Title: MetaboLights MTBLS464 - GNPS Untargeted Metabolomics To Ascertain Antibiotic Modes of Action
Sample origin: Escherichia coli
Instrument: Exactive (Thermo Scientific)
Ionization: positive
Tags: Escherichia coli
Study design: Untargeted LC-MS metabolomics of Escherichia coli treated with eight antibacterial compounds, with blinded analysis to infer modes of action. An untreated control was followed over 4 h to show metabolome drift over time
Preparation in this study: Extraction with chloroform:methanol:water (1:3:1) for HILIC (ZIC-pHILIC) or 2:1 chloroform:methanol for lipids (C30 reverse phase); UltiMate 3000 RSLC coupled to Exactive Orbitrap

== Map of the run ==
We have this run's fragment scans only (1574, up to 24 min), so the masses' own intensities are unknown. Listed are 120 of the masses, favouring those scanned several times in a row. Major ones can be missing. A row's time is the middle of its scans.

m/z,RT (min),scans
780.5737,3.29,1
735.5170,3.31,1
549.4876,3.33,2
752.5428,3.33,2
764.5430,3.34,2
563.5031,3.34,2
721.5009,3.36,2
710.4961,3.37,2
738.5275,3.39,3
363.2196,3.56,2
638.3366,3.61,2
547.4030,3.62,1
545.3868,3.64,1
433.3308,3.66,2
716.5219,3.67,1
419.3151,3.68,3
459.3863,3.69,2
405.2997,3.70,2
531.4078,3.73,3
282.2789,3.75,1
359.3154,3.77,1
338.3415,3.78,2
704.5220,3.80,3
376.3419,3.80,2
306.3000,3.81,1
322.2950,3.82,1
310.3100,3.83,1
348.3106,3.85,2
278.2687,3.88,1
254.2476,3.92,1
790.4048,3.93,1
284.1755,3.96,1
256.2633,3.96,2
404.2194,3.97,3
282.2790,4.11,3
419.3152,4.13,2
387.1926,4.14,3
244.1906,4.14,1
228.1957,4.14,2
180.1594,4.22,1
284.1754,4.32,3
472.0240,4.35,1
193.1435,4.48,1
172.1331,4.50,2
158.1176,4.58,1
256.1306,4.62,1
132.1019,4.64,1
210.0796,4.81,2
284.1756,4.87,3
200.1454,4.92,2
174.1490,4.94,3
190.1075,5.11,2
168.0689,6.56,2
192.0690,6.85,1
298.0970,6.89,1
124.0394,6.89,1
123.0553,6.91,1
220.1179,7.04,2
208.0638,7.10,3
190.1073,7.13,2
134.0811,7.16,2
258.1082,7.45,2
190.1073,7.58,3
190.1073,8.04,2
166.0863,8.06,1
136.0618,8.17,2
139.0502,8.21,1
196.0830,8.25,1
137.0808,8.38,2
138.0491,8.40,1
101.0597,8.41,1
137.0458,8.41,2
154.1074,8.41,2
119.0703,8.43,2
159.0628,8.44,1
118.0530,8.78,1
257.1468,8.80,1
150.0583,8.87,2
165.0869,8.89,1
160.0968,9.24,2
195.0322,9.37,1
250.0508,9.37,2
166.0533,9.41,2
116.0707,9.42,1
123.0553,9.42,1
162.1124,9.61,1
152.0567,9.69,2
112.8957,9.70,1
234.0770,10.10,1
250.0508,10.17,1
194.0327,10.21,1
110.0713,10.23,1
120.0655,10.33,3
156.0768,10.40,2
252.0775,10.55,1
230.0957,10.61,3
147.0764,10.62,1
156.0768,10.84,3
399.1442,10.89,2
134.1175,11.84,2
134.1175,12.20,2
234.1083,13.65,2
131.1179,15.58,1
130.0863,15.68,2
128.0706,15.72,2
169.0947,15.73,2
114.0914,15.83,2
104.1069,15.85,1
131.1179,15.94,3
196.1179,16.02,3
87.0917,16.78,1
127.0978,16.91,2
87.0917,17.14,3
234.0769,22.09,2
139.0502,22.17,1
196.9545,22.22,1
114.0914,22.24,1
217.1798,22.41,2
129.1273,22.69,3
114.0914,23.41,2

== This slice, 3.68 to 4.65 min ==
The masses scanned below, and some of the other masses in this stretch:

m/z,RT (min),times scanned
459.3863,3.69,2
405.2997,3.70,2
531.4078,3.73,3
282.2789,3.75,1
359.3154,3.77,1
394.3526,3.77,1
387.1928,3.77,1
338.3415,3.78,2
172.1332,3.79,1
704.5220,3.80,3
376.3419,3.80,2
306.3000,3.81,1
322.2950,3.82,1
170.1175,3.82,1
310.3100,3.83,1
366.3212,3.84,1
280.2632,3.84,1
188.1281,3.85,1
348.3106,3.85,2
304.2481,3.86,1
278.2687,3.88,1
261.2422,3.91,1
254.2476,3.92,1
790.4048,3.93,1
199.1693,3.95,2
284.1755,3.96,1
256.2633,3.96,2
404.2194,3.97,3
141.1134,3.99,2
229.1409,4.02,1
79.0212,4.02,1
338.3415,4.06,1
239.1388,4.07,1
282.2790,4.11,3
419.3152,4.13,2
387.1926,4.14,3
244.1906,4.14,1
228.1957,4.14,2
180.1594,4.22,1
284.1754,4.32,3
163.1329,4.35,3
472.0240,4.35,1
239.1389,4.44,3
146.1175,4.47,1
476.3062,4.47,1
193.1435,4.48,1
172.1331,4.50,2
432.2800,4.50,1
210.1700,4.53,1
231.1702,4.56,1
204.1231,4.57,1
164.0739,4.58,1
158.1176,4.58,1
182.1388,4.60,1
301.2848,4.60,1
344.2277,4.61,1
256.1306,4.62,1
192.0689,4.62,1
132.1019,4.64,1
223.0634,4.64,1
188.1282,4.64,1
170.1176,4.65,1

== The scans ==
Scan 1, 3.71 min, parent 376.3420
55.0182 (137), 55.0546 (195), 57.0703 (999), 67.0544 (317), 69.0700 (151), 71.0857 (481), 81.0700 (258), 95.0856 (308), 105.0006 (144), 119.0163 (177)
Tentatively the lipid MG 18:0 (C21H42O4, [M+NH4]+).
Assigned peaks:
m/z 55.0182 C3H3O+
m/z 55.0546 C4H7+
m/z 57.0703 C4H9+
m/z 67.0544 C5H7+
m/z 69.0700 C5H9+
m/z 71.0857 C5H11+
m/z 81.0700 C6H9+
m/z 95.0856 C7H11+

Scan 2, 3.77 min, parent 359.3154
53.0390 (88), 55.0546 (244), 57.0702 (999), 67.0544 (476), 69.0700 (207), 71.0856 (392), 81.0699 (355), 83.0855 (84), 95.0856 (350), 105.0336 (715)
Appears at about the same time as scan 1, and together they fit one molecule, C21H42O4, as [M+NH4]+ there and [M+H]+ here. Level 3: C21H42O4 | [M+H]+ | MG 18:0 or isomer.
Assigned peaks:
m/z 55.0546 C4H7+
m/z 57.0702 C4H9+
m/z 67.0544 C5H7+
m/z 69.0700 C5H9+
m/z 71.0856 C5H11+
m/z 81.0699 C6H9+
m/z 83.0855 C6H11+
m/z 95.0856 C7H11+

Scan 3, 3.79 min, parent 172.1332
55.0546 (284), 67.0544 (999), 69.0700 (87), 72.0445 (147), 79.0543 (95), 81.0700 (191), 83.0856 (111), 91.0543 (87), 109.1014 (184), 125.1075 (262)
Composition C9H18NO2+; not identified further.
Assigned peaks:
m/z 55.0546 C4H7+
m/z 67.0544 C5H7+
m/z 69.0700 C5H9+
m/z 72.0445 C3H6NO+
m/z 79.0543 C6H7+
m/z 81.0700 C6H9+ loss of C3H9NO2
m/z 83.0856 C6H11+ loss of C3H7NO2
m/z 91.0543 C7H7+
m/z 109.1014 C8H13+ loss of CH5NO2
Ranked candidates for C9H17NO2 [M+H]+:
9-oxononanamide, NC(=O)CCCCCCCC=O 12%
gabapentin, NCC1(CC(=O)O)CCCCC1 4%
not listed 84%

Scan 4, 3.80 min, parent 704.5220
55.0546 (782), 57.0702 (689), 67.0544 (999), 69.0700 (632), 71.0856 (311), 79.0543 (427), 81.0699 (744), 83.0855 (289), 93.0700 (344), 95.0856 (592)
Composition C38H75NO8P+; not identified further.
Assigned peaks:
m/z 55.0546 C4H7+
m/z 57.0702 C4H9+
m/z 67.0544 C5H7+
m/z 69.0700 C5H9+
m/z 71.0856 C5H11+
m/z 79.0543 C6H7+
m/z 81.0699 C6H9+
m/z 83.0855 C6H11+
m/z 93.0700 C7H9+
m/z 95.0856 C7H11+

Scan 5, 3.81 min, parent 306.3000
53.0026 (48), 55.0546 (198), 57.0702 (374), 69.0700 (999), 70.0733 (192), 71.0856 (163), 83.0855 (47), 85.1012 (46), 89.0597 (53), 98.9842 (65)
By mass alone: 89.0597 C4H9O2+, 71.0856 C5H11+, 69.0700 C5H9+, 57.0702 C4H9+, 55.0546 C4H7+.

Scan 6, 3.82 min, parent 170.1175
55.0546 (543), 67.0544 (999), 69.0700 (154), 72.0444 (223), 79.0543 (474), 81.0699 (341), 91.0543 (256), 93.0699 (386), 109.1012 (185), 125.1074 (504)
Composition C9H16NO2+; not identified further.
Assigned peaks:
m/z 55.0546 C4H7+
m/z 67.0544 C5H7+
m/z 69.0700 C5H9+
m/z 72.0444 C3H6NO+ loss of C6H10O
m/z 79.0543 C6H7+ loss of C3H9NO2
m/z 81.0699 C6H9+ loss of C3H7NO2
m/z 91.0543 C7H7+
m/z 93.0699 C7H9+ loss of C2H7NO2
m/z 109.1012 C8H13+ loss of CH3NO2
Ranked candidates for C9H15NO2 [M+H]+:
azecane-2,10-dione, O=C1CCCCCCCC(=O)N1 10%
not listed 90%

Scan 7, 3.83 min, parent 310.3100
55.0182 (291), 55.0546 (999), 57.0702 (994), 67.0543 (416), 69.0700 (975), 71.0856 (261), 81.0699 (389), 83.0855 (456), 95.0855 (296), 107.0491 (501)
Composition C20H40NO+; not identified further.
Assigned peaks:
m/z 55.0182 C3H3O+
m/z 55.0546 C4H7+
m/z 57.0702 C4H9+
m/z 67.0543 C5H7+
m/z 69.0700 C5H9+
m/z 71.0856 C5H11+
m/z 81.0699 C6H9+
m/z 83.0855 C6H11+
m/z 95.0855 C7H11+

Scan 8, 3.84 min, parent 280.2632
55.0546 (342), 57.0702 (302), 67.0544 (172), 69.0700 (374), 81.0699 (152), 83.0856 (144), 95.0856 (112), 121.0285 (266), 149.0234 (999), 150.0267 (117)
Composition C18H34NO+; not identified further.
Assigned peaks:
m/z 55.0546 C4H7+
m/z 57.0702 C4H9+
m/z 67.0544 C5H7+
m/z 69.0700 C5H9+
m/z 81.0699 C6H9+
m/z 83.0856 C6H11+
m/z 95.0856 C7H11+

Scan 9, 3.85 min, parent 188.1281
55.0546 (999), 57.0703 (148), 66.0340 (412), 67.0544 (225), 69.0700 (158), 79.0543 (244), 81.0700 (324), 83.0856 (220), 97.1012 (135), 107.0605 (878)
Composition C9H18NO3+; not identified further.
Assigned peaks:
m/z 55.0546 C4H7+
m/z 57.0703 C4H9+
m/z 66.0340 C4H4N+
m/z 67.0544 C5H7+
m/z 69.0700 C5H9+
m/z 79.0543 C6H7+
m/z 81.0700 C6H9+
m/z 83.0856 C6H11+
m/z 97.1012 C7H13+ loss of C2H5NO3

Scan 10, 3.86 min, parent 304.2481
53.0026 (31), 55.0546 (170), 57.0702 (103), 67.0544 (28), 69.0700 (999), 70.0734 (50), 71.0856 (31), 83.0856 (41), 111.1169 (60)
Composition C16H34NO4+; not identified further.
Assigned peaks:
m/z 55.0546 C4H7+
m/z 57.0702 C4H9+
m/z 69.0700 C5H9+
m/z 83.0856 C6H11+
m/z 111.1169 C8H15+

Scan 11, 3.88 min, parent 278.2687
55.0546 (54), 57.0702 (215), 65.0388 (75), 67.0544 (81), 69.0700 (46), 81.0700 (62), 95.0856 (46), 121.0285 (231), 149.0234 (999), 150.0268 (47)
Tentative composition C15H36NO3+. This ion alone may not settle the call.

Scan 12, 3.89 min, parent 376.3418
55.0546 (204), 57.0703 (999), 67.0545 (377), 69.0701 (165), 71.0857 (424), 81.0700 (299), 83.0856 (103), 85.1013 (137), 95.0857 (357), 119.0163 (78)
Tentatively the lipid MG 18:0 (C21H42O4, [M+NH4]+).
Assigned peaks:
m/z 55.0546 C4H7+
m/z 57.0703 C4H9+
m/z 67.0545 C5H7+
m/z 69.0701 C5H9+
m/z 71.0857 C5H11+
m/z 81.0700 C6H9+
m/z 83.0856 C6H11+
m/z 85.1013 C6H13+
m/z 95.0857 C7H11+

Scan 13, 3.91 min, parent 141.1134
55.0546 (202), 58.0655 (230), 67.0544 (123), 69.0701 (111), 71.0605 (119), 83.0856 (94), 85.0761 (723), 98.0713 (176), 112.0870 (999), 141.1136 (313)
Likely Methenamine, C1N2CN3CN1CN(C2)C3 (C6H12N4, [M+H]+).
Assigned peaks:
m/z 55.0546 C4H7+ loss of C2H6N4
m/z 58.0655 C3H8N+ loss of C3H5N3
m/z 71.0605 C3H7N2+ loss of C3H6N2
m/z 85.0761 C4H9N2+ loss of C2H4N2
m/z 98.0713 C4H8N3+ loss of C2H5N
m/z 112.0870 C5H10N3+ loss of CH3N
m/z 141.1136 C6H13N4+ (precursor)
Ranked candidates for C6H12N4 [M+H]+:
Methenamine, C1N2CN3CN1CN(C2)C3 86%
not listed 14%

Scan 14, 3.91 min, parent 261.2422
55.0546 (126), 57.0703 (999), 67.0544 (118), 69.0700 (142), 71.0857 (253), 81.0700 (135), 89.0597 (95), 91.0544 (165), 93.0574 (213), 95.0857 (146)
Likely formula C15H32O3 ([M+H]+, ion C15H33O3+).
Assigned peaks:
m/z 55.0546 C4H7+
m/z 57.0703 C4H9+
m/z 67.0544 C5H7+
m/z 69.0700 C5H9+
m/z 71.0857 C5H11+
m/z 81.0700 C6H9+
m/z 95.0857 C7H11+

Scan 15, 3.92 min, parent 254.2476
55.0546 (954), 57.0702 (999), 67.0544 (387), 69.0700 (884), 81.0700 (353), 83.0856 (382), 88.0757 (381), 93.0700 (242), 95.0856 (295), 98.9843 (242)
Tentatively the lipid FA 16:1 amide (C16H31NO, [M+H]+).
Assigned peaks:
m/z 55.0546 C4H7+
m/z 57.0702 C4H9+
m/z 67.0544 C5H7+
m/z 69.0700 C5H9+
m/z 81.0700 C6H9+
m/z 83.0856 C6H11+
m/z 88.0757 C4H10NO+
m/z 93.0700 C7H9+
m/z 95.0856 C7H11+

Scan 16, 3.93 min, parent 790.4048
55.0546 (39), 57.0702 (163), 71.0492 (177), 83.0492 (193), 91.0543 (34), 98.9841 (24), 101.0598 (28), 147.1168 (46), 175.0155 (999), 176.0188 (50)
Tentative composition C38H66NO12P2+. This ion alone may not settle the call.
Assigned peaks:
m/z 57.0702 C4H9+
m/z 71.0492 C4H7O+
m/z 83.0492 C5H7O+
m/z 147.1168 C11H15+
m/z 175.0155 C6H8O4P+

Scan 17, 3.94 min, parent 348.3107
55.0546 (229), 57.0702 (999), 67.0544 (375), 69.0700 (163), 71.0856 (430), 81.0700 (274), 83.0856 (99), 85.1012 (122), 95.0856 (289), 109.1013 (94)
Tentatively the lipid MG 16:0 (C19H38O4, [M+NH4]+).
Assigned peaks:
m/z 55.0546 C4H7+
m/z 57.0702 C4H9+
m/z 67.0544 C5H7+
m/z 69.0700 C5H9+
m/z 71.0856 C5H11+
m/z 81.0700 C6H9+
m/z 83.0856 C6H11+
m/z 85.1012 C6H13+
m/z 95.0856 C7H11+
m/z 109.1013 C8H13+

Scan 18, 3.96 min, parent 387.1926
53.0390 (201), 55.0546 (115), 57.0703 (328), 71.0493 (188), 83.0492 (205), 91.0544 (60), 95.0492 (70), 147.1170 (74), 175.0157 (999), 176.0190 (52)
Likely formula C19H31O6P ([M+H]+, ion C19H32O6P+).
Assigned peaks:
m/z 53.0390 C4H5+
m/z 55.0546 C4H7+
m/z 57.0703 C4H9+
m/z 71.0493 C4H7O+
m/z 83.0492 C5H7O+
m/z 91.0544 C7H7+
m/z 95.0492 C6H7O+
m/z 147.1170 C11H15+
m/z 175.0157 C6H8O4P+
Ranked candidates for C19H31O6P [M+H]+:
CC(C)(C)c1ccc(OP2(=O)OCC(CO)(CO)CO2)c(C(C)(C)C)c1 (in silico) 17%
not listed 83%

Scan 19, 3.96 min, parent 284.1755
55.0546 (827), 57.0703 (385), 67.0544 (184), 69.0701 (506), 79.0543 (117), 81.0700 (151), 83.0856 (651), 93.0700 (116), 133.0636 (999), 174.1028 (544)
Tentatively N-(1-prop-2-enylbenzimidazol-2-yl)cyclohexanecarboxamide, C=CCn1c(NC(=O)C2CCCCC2)nc2ccccc21 (C17H21N3O, [M+H]+).
Assigned peaks:
m/z 55.0546 C4H7+
m/z 57.0703 C4H9+
m/z 67.0544 C5H7+
m/z 69.0701 C5H9+
m/z 79.0543 C6H7+
m/z 81.0700 C6H9+
m/z 83.0856 C6H11+
m/z 93.0700 C7H9+
m/z 133.0636 C7H7N3+•
m/z 174.1028 C10H12N3+
Ranked candidates for C17H21N3O [M+H]+:
N-(1-prop-2-enylbenzimidazol-2-yl)cyclohexanecarboxamide, C=CCn1c(NC(=O)C2CCCCC2)nc2ccccc21 50%
not listed 50%

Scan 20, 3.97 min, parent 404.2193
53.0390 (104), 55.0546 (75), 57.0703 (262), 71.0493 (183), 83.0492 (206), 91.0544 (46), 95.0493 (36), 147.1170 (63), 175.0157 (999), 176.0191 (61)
Tentative composition C19H35NO6P+. This ion alone may not settle the call.
Assigned peaks:
m/z 53.0390 C4H5+
m/z 55.0546 C4H7+
m/z 57.0703 C4H9+
m/z 71.0493 C4H7O+
m/z 83.0492 C5H7O+
m/z 91.0544 C7H7+
m/z 147.1170 C11H15+
m/z 175.0157 C6H8O4P+

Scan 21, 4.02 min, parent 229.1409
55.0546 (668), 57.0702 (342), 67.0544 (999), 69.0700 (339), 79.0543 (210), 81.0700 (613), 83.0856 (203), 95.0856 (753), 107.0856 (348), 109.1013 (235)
Tentative composition C10H22NaO4+.
Assigned peaks:
m/z 55.0546 C4H7+
m/z 57.0702 C4H9+
m/z 67.0544 C5H7+
m/z 69.0700 C5H9+
m/z 79.0543 C6H7+
m/z 81.0700 C6H9+
m/z 83.0856 C6H11+
m/z 95.0856 C7H11+
m/z 107.0856 C8H11+
m/z 109.1013 C8H13+

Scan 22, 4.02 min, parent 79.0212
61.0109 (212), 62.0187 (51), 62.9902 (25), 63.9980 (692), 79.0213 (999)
[M+H]+ of C2H6OS; probably Dimethyl sulfoxide, C[S+](C)[O-] or a near isomer.
Assigned peaks:
m/z 61.0109 C2H5S+ loss of H2O
m/z 79.0213 C2H7OS+ (precursor)
Ranked candidates for C2H6OS [M+H]+:
Dimethyl sulfoxide, C[S+](C)[O-] 45%
not listed 55%

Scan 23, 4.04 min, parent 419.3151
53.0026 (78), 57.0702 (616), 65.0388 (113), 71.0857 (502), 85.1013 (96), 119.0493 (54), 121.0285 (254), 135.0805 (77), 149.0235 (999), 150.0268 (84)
[M+H]+, C26H42O4, CC(C)CCCCCCOC(=O)c1ccccc1C(=O)OCCCCCCC(C)C, Diisononyl phthalate [level 2] No standard was run, so an isomer is possible.
Assigned peaks:
m/z 57.0702 C4H9+
m/z 65.0388 C5H5+
m/z 71.0857 C5H11+
m/z 85.1013 C6H13+
m/z 121.0285 C7H5O2+
m/z 149.0235 C8H5O3+

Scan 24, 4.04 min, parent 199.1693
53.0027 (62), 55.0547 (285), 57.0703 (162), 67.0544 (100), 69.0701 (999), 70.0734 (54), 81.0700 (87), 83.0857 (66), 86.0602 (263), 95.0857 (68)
Composition C12H23O2+; not identified further.
Assigned peaks:
m/z 53.0027 C3HO+
m/z 55.0547 C4H7+
m/z 57.0703 C4H9+
m/z 67.0544 C5H7+
m/z 69.0701 C5H9+
m/z 81.0700 C6H9+
m/z 83.0857 C6H11+
m/z 95.0857 C7H11+

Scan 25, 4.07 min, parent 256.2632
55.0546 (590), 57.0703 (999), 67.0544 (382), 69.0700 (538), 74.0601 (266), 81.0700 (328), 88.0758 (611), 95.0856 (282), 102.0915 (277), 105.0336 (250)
[M+H]+ of C16H33NO; a weak lead is Palmitamide, CCCCCCCCCCCCCCCC(N)=O or something close to it.
Assigned peaks:
m/z 55.0546 C4H7+
m/z 57.0703 C4H9+
m/z 67.0544 C5H7+
m/z 69.0700 C5H9+
m/z 74.0601 C3H8NO+
m/z 81.0700 C6H9+
m/z 88.0758 C4H10NO+
m/z 95.0856 C7H11+
m/z 102.0915 C5H12NO+

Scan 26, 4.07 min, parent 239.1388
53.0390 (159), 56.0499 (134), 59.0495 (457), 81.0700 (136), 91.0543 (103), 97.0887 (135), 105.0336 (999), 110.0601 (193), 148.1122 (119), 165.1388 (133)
Tentative composition C12H19N2O3+. The call may need more than this one scan.
Assigned peaks:
m/z 53.0390 C4H5+
m/z 56.0499 C3H6N+
m/z 59.0495 C3H7O+
m/z 81.0700 C6H9+
m/z 91.0543 C7H7+
m/z 105.0336 C7H5O+
m/z 110.0601 C6H8NO+
m/z 148.1122 C10H14N+ loss of C2H5NO3
m/z 165.1388 C10H17N2+ loss of C2H2O3

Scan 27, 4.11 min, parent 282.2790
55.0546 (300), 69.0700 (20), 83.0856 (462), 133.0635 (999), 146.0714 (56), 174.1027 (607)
Tentative composition C18H36NO+.

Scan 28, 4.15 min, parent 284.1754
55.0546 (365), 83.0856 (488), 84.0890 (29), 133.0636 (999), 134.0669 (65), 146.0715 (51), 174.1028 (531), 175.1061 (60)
Tentatively N-(1-prop-2-enylbenzimidazol-2-yl)cyclohexanecarboxamide, C=CCn1c(NC(=O)C2CCCCC2)nc2ccccc21 (C17H21N3O, [M+H]+).
Assigned peaks:
m/z 55.0546 C4H7+
m/z 83.0856 C6H11+
m/z 133.0636 C7H7N3+•
m/z 146.0715 C8H8N3+
m/z 174.1028 C10H12N3+
Ranked candidates for C17H21N3O [M+H]+:
N-(1-prop-2-enylbenzimidazol-2-yl)cyclohexanecarboxamide, C=CCn1c(NC(=O)C2CCCCC2)nc2ccccc21 56%
not listed 44%

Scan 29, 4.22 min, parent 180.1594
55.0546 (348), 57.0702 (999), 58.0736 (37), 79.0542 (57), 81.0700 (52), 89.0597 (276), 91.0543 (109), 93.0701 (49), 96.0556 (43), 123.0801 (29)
Tentative composition C8H22NO3+.
Assigned peaks:
m/z 55.0546 C4H7+
m/z 57.0702 C4H9+
m/z 79.0542 C6H7+
m/z 81.0700 C6H9+
m/z 89.0597 C4H9O2+
m/z 93.0701 C7H9+

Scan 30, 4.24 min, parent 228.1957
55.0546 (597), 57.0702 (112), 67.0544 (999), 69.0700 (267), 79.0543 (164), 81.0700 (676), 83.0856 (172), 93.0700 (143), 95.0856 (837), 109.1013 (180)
Composition C13H26NO2+; not identified further.
Assigned peaks:
m/z 55.0546 C4H7+
m/z 57.0702 C4H9+
m/z 67.0544 C5H7+
m/z 69.0700 C5H9+
m/z 79.0543 C6H7+
m/z 81.0700 C6H9+
m/z 83.0856 C6H11+
m/z 93.0700 C7H9+
m/z 95.0856 C7H11+
m/z 109.1013 C8H13+

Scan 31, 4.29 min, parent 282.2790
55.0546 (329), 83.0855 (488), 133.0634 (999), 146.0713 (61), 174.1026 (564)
Tentative composition C18H36NO+.

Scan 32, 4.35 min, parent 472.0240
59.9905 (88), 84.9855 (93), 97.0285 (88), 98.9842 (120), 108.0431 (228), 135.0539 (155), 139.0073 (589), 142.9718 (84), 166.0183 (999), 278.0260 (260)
[M+H]+ of C16H15ClN5O6PS; a weak lead is 8-(4-chlorophenylthio)-cAMP, Nc1ncnc2c1nc(Sc1ccc(Cl)cc1)n2C1OC2COP(=O)(O)OC2C1O or something close to it.
Assigned peaks:
m/z 59.9905 CH2NS+
m/z 84.9855 C2HN2S+
m/z 108.0431 C4H4N4+•
m/z 135.0539 C5H5N5+•
Ranked candidates for C16H15ClN5O6PS [M+H]+:
8-(4-chlorophenylthio)-cAMP, Nc1ncnc2c1nc(Sc1ccc(Cl)cc1)n2C1OC2COP(=O)(O)OC2C1O 48%
not listed 52%

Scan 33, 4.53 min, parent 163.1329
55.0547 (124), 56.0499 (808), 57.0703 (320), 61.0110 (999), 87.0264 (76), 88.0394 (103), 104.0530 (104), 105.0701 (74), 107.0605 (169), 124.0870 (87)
Tentative composition C8H19O3+. Much of the strong signal is not assigned to this ion.

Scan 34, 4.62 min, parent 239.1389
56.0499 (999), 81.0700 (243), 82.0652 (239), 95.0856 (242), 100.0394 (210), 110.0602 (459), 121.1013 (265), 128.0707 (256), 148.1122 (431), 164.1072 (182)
Tentative composition C12H19N2O3+. The call may need more than this one scan.
Assigned peaks:
m/z 56.0499 C3H6N+
m/z 81.0700 C6H9+
m/z 82.0652 C5H8N+
m/z 95.0856 C7H11+
m/z 100.0394 C4H6NO2+
m/z 110.0602 C6H8NO+
m/z 121.1013 C9H13+
m/z 128.0707 C6H10NO2+
m/z 148.1122 C10H14N+ loss of C2H5NO3
m/z 164.1072 C10H14NO+ loss of C2H5NO2
Ranked candidates for C12H18N2O3 [M+H]+:
2-amino-6-(2-methyl-4-oxopyridin-1-yl)hexanoic acid, Cc1cc(=O)ccn1CCCCC(N)C(=O)O 10%
not listed 90%

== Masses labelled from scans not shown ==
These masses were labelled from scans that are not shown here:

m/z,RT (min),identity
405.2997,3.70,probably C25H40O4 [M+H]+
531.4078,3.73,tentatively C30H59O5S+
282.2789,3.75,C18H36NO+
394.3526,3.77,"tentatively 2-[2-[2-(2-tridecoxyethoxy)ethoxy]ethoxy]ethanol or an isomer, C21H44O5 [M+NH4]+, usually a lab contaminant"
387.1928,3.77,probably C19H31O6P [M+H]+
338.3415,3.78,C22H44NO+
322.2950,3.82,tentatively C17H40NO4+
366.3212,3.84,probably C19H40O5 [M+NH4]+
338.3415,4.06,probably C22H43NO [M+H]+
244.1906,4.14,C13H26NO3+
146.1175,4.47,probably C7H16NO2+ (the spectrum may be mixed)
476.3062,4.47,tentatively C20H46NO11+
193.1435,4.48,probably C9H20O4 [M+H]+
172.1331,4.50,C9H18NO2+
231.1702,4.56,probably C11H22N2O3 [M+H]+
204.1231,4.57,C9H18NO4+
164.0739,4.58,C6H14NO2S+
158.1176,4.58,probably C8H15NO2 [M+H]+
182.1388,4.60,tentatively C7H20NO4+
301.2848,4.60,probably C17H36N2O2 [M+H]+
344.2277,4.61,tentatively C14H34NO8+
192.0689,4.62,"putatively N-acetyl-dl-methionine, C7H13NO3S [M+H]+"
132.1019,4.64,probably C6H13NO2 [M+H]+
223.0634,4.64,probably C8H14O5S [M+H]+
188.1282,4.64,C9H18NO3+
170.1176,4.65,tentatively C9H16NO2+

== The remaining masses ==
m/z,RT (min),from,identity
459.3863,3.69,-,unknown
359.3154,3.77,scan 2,"tentatively MG 18:0 or an isomer, C21H42O4 [M+H]+"
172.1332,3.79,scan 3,C9H18NO2+
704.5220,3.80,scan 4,C38H75NO8P+
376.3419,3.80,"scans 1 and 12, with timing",probably [M+NH4]+ of the molecule that gives 359.3154 (tentatively MG 18:0 or an isomer)
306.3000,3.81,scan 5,unknown
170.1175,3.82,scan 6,C9H16NO2+
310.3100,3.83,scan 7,C20H40NO+
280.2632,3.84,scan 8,C18H34NO+
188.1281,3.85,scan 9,C9H18NO3+
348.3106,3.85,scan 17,"tentatively MG 16:0, C19H38O4 [M+NH4]+"
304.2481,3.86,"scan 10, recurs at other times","C16H34NO4+ (perhaps background, or a peak's tail)"
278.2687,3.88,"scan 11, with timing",probably [M+NH4]+ of the molecule that gives 261.2422 (C15H32O3)
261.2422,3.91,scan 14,probably C15H32O3 [M+H]+
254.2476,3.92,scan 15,"tentatively FA 16:1 amide, C16H31NO [M+H]+, usually a lab contaminant"
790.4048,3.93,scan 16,tentatively C38H66NO12P2+
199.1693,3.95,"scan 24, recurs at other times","C12H23O2+ (perhaps background, or a peak's tail)"
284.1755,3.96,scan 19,"tentatively N-(1-prop-2-enylbenzimidazol-2-yl)cyclohexanecarboxamide, C17H21N3O [M+H]+"
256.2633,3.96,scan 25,"tentatively Palmitamide or an isomer, C16H33NO [M+H]+, usually a lab contaminant"
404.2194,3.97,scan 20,tentatively C19H35NO6P+
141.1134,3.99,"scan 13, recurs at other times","likely Methenamine, C6H12N4 [M+H]+, usually a lab contaminant (perhaps background, or a peak's tail)"
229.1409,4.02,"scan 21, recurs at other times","tentatively C10H22NaO4+ (perhaps background, or a peak's tail)"
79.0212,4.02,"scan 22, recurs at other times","likely Dimethyl sulfoxide or an isomer, C2H6OS [M+H]+, usually a lab contaminant (perhaps background, or a peak's tail)"
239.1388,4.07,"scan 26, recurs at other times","tentatively C12H19N2O3+ (perhaps background, or a peak's tail)"
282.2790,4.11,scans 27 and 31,tentatively C18H36NO+
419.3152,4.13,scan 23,"putatively Diisononyl phthalate or an isomer, C26H42O4 [M+H]+, usually a lab contaminant"
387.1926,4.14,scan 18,probably C19H31O6P [M+H]+
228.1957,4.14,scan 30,C13H26NO2+
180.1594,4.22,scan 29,tentatively C8H22NO3+
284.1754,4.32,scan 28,"tentatively N-(1-prop-2-enylbenzimidazol-2-yl)cyclohexanecarboxamide, C17H21N3O [M+H]+"
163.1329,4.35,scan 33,tentatively C8H19O3+ (the spectrum may be mixed)
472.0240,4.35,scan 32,"tentatively 8-(4-chlorophenylthio)-cAMP or an isomer, C16H15ClN5O6PS [M+H]+"
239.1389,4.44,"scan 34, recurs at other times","tentatively C12H19N2O3+ (perhaps background, or a peak's tail)"
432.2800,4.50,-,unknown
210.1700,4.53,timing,probably [M+NH4]+ of the molecule that gives 193.1435 (C9H20O4)
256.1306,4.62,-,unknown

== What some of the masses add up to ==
- At 3.77 min, 2 masses probably come from one molecule, tentatively MG 18:0 or an isomer (C21H42O4): 359.3154 [M+H]+ and 376.3419 [M+NH4]+.
- At 3.91 min, 2 masses probably come from one molecule, C15H32O3: 261.2422 [M+H]+ and 278.2687 [M+NH4]+.
- At 4.48 min, 2 masses probably come from one molecule, C9H20O4: 193.1435 [M+H]+ and 210.1700 [M+NH4]+.